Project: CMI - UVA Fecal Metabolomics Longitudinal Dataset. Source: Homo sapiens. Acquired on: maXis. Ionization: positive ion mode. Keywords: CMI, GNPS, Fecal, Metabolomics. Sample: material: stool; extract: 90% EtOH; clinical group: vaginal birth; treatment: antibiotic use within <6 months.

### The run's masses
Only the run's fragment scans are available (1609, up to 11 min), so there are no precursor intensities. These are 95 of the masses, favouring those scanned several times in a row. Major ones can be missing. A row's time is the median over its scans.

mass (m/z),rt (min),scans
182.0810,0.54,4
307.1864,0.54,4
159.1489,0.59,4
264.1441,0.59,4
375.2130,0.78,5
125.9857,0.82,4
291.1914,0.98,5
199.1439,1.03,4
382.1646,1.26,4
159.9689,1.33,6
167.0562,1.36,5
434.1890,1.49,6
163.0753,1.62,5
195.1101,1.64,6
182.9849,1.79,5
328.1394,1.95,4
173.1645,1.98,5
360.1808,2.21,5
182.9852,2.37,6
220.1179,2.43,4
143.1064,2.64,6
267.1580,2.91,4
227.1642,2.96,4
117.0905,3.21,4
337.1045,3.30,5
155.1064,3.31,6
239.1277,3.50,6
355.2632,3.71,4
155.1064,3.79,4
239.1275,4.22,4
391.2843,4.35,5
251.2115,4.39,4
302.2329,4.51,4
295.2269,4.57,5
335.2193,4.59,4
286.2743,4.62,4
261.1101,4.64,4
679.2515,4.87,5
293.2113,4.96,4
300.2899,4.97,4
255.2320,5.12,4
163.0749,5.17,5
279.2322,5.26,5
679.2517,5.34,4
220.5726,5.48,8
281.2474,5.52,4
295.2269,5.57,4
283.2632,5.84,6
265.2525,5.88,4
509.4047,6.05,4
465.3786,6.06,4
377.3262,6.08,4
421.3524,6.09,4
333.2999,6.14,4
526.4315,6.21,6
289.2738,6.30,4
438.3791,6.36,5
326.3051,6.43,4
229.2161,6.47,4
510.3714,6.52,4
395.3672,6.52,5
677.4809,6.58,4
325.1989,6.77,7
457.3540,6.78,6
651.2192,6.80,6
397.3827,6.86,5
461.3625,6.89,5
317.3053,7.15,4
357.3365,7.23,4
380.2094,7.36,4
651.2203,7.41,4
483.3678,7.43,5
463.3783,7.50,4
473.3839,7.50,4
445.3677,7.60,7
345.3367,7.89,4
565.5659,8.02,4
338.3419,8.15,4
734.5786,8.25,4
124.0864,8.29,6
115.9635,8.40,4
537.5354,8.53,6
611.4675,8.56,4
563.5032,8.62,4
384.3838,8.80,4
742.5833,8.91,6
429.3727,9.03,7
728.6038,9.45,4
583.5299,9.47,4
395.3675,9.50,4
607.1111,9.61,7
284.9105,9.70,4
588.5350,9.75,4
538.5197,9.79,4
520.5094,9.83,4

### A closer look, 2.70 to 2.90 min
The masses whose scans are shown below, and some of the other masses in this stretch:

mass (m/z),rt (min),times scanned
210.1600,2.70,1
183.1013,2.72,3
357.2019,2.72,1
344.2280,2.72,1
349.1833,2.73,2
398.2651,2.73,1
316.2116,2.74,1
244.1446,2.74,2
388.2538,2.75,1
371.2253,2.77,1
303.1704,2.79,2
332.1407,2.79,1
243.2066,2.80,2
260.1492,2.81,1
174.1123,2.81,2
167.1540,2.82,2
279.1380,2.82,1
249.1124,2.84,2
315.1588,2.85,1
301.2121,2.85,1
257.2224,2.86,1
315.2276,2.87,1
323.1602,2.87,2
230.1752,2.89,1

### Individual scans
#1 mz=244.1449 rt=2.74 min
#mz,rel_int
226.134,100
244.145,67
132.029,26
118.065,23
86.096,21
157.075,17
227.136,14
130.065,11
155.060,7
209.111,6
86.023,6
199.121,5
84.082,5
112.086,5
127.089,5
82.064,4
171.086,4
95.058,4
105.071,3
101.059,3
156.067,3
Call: C14H18N3O+; most likely C14H17N3O as [M+H]+. No structure assigned. This scan alone may not settle the call. Confidence 0.73.
Fragment ions: 86.096: C5H12N+; 112.086: C5H10N3+; 118.065: C8H8N+; 130.065: C9H8N+; 155.060: C10H7N2+ (loss of C4H11NO); 157.075: C10H9N2+ (loss of C4H9NO); 226.134: C14H16N3+ (loss of H2O); 244.145: C14H18N3O+ (precursor)

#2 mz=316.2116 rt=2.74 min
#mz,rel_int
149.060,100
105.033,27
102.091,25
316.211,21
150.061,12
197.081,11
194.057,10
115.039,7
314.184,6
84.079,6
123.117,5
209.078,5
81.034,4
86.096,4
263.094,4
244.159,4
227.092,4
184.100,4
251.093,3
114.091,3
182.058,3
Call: Composition C16H30NO5+; not identified further. This scan alone may not settle the call. Confidence 0.92.
Fragment ions: 86.096: C5H12N+; 102.091: C5H12NO+; 105.033: C7H5O+; 115.039: C5H7O3+; 123.117: C9H15+; 149.060: C9H9O2+; 316.211: C16H30NO5+ (precursor)

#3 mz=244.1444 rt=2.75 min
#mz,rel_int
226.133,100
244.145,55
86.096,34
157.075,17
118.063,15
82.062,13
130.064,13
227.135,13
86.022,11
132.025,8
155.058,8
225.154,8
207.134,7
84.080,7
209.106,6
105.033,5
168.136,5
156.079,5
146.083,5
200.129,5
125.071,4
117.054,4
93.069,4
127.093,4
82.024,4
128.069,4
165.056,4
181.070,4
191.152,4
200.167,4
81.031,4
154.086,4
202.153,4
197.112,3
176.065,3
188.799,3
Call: Neutral losses: H2O to 226.133. Ranked ion formulas (unconfirmed): C14H18N3O+, score 0.65. Top candidate: [M+H]+ of C14H17N3O. If C14H18N3O+: peaks explained: 226.133 C14H16N3+, 209.106 C14H13N2+, 157.075 C10H9N2+, 130.064 C9H8N+, 125.071 C6H9N2O+, 105.033 C7H5O+, 93.069 C7H9+, 86.096 C5H12N+, 84.080 C5H10N+. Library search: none.

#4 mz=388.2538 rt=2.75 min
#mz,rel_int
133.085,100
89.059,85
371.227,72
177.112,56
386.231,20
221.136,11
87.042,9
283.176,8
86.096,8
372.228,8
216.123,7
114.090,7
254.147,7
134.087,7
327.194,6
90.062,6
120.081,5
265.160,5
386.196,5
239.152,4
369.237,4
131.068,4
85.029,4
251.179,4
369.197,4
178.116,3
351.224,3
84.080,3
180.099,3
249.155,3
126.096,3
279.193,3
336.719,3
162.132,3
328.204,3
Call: [M+NH4]+ of C16H34O9, probably Octaethylene glycol, OCCOCCOCCOCCOCCOCCOCCOCCO. Confidence 0.88. Likely class: Organooxygen compounds.
Fragment ions: 89.059: C4H9O2+ from *CCOCCO; 133.085: C6H13O3+ from *CCOCCOCCO; 177.112: C8H17O4+ from *CCOCCOCCOCCO; 371.227: C16H35O9+ (loss of NH3)
Chance of each structure for C16H34O9 [M+NH4]+: Octaethylene glycol, OCCOCCOCCOCCOCCOCCOCCOCCO: 88%; none of these: 12%

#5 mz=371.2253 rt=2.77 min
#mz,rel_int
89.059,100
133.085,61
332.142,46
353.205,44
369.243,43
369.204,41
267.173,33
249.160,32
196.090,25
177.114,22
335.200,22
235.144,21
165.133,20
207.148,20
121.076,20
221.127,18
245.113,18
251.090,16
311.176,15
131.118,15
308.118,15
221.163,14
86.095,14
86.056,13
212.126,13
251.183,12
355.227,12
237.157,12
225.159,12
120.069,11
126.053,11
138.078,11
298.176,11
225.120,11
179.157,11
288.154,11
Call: Small ions: 133.085 C6H13O3+, 121.076 C7H9N2+. Formula: undetermined. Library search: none.

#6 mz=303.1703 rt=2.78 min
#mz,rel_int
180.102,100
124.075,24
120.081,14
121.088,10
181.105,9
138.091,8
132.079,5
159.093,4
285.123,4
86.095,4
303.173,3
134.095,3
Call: Tentative composition C17H23N2O3+. Confidence 0.53.
Fragment ions: 120.081: C8H10N+; 124.075: C7H10NO+; 138.091: C8H12NO+; 180.102: C10H14NO2+

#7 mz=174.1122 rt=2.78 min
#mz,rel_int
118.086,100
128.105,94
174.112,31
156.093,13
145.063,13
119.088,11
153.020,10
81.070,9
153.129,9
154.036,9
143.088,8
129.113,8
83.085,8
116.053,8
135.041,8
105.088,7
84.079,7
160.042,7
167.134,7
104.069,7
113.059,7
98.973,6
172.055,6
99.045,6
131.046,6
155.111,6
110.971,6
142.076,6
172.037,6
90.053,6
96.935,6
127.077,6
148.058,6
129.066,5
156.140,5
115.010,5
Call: C8H16NO3+; most likely C8H15NO3 as [M+H]+. No structure assigned.

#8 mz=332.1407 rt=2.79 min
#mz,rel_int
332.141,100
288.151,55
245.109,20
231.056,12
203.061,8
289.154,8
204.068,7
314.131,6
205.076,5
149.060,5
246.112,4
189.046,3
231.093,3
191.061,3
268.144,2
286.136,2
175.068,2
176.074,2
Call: C17H19FN3O3+; most likely C17H18FN3O3 as [M+H]+. No structure assigned.

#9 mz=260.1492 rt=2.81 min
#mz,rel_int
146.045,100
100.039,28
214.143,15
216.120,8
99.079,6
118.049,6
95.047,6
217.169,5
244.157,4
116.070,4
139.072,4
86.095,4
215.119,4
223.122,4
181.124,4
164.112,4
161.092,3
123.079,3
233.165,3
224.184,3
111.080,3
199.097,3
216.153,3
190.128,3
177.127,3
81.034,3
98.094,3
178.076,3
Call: C12H22NO5+; most likely C12H21NO5 as [M+H]+. No structure assigned. This scan alone may not settle the call. Confidence 0.76.
Fragment ions: 99.079: C6H11O+; 100.039: C4H6NO2+; 116.070: C5H10NO2+; 118.049: C4H8NO3+; 146.045: C5H8NO4+; 214.143: C11H20NO3+ (loss of CH2O2)

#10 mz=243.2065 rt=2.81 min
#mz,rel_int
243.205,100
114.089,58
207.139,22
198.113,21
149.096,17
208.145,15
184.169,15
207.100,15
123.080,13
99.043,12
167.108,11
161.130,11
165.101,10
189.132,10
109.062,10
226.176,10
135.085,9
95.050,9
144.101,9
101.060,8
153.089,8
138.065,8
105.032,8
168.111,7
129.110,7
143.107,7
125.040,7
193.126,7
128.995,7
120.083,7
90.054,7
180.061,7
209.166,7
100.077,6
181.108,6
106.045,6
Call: Tentative composition C13H27N2O2+. This scan alone may not settle the call. Much of the strong signal is not assigned to this ion.

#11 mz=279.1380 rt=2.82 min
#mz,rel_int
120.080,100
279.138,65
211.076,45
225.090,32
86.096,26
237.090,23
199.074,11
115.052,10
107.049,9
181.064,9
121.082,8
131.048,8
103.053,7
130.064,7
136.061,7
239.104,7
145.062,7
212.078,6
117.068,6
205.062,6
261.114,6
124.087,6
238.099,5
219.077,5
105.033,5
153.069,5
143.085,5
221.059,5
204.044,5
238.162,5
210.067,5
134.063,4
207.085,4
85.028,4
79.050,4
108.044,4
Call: Neutral losses: C3H6 to 237.090. Small ions: 131.048 C9H7O+, 124.087 C6H10N3+, 120.080 C8H10N+, 107.049 C7H7O+, 105.033 C7H5O+, 86.096 C5H12N+. Formula: undetermined. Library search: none.

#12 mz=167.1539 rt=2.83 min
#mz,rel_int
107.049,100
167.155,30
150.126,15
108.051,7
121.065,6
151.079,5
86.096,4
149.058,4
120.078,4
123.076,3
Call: Tentative composition C10H19N2+. This scan alone may not settle the call. Much of the strong signal is not assigned to this ion.

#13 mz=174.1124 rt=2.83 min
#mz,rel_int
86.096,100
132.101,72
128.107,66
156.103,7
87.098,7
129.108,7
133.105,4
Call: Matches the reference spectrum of N-acetyl-l-leucine. Formula C8H15NO3, ion [M+H]+, structure CC(=O)NC(CC(C)C)C(=O)O. A positional isomer or stereoisomer could give the same spectrum. Belongs to Carboxylic acids and derivatives.
Fragment ions: 86.096: C5H12N+ (loss of C3H4O3); 128.107: C7H14NO+ (loss of CH2O2); 132.101: C6H14NO2+ (loss of C2H2O)

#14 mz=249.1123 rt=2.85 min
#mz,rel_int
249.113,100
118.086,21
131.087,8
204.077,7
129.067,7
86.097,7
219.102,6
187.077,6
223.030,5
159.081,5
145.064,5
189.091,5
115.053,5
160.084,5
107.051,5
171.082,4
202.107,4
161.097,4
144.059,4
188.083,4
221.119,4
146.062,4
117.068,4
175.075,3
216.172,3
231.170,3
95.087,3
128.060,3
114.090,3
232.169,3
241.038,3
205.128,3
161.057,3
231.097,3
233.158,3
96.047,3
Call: Neutral losses: C2H4O2 to 189.091. Small ions: 145.064 C10H9O+. Formula: undetermined. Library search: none.

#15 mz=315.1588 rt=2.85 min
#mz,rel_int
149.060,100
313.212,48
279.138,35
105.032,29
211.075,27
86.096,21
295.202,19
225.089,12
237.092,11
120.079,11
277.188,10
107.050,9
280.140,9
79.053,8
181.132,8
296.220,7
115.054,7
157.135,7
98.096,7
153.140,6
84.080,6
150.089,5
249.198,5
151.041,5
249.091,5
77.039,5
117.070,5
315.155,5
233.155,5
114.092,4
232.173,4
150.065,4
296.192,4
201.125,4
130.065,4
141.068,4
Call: Small ions: 115.054 C9H7+, 98.096 C6H12N+, 86.096 C5H12N+. Formula: undetermined. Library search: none.

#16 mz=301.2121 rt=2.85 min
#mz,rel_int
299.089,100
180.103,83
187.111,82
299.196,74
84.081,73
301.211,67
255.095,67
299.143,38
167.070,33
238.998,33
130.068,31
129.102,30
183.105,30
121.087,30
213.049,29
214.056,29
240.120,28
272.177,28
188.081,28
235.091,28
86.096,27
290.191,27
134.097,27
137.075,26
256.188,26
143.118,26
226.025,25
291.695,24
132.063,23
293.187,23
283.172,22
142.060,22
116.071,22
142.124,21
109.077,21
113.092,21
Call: Tentative composition C15H29N2O4+. This scan alone may not settle the call.

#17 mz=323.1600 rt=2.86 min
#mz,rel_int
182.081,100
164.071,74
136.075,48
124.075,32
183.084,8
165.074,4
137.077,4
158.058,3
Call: Tentative composition C16H23N2O5+. Confidence 0.51.
Fragment ions: 124.075: C7H10NO+; 136.075: C8H10NO+; 164.071: C9H10NO2+; 182.081: C9H12NO3+

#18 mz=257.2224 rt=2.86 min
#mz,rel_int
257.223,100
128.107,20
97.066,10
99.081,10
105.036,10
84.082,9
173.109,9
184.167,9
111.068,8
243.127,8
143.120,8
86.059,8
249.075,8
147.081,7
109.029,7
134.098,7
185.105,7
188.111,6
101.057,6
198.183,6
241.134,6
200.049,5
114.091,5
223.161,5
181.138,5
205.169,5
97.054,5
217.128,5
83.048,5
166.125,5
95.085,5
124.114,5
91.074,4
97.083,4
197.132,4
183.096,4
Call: Tentative composition C14H29N2O2+. This scan alone may not settle the call.

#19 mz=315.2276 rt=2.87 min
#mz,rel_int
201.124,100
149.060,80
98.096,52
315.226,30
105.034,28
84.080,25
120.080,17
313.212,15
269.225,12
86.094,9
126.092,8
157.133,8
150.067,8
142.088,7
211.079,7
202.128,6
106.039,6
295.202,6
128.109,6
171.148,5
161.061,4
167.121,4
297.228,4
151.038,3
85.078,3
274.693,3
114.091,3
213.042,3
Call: Tentative composition C16H31N2O4+. Confidence 0.77.
Fragment ions: 84.080: C5H10N+; 98.096: C6H12N+; 105.034: C7H5O+; 120.080: C8H10N+; 149.060: C9H9O2+; 157.133: C8H17N2O+; 171.148: C9H19N2O+; 201.124: C9H17N2O3+; 315.226: C16H31N2O4+ (precursor)

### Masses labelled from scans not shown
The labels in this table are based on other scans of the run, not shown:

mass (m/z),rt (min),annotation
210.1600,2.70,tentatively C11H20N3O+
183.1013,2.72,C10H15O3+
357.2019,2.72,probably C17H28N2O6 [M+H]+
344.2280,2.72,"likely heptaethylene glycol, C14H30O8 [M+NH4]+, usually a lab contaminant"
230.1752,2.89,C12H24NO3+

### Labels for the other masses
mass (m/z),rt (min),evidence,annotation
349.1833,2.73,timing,"probably [M+Na]+ of the molecule that gives 344.2280 (likely heptaethylene glycol), usually a lab contaminant"
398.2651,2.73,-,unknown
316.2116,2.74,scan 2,probably C16H30NO5+
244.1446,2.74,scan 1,probably C14H17N3O [M+H]+
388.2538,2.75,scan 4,"likely Octaethylene glycol, C16H34O9 [M+NH4]+, usually a lab contaminant"
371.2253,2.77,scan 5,unknown
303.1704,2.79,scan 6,tentatively C17H23N2O3+
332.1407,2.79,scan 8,probably C17H18FN3O3 [M+H]+
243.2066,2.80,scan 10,tentatively C13H27N2O2+ (the spectrum may be mixed)
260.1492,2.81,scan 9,probably C12H21NO5 [M+H]+
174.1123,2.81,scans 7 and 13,"putatively N-acetyl-l-leucine or an isomer, C8H15NO3 [M+H]+"
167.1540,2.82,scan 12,tentatively C10H19N2+ (the spectrum may be mixed)
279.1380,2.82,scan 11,unknown
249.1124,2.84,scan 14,unknown
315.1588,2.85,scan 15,unknown
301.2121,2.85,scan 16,tentatively C15H29N2O4+
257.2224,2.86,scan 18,tentatively C14H29N2O2+
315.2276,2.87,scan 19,tentatively C16H31N2O4+
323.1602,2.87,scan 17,tentatively C16H23N2O5+

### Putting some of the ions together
- At 2.72 min, 2 masses probably come from one molecule, likely heptaethylene glycol (C14H30O8), usually a lab contaminant: 344.2280 [M+NH4]+ and 349.1833 [M+Na]+.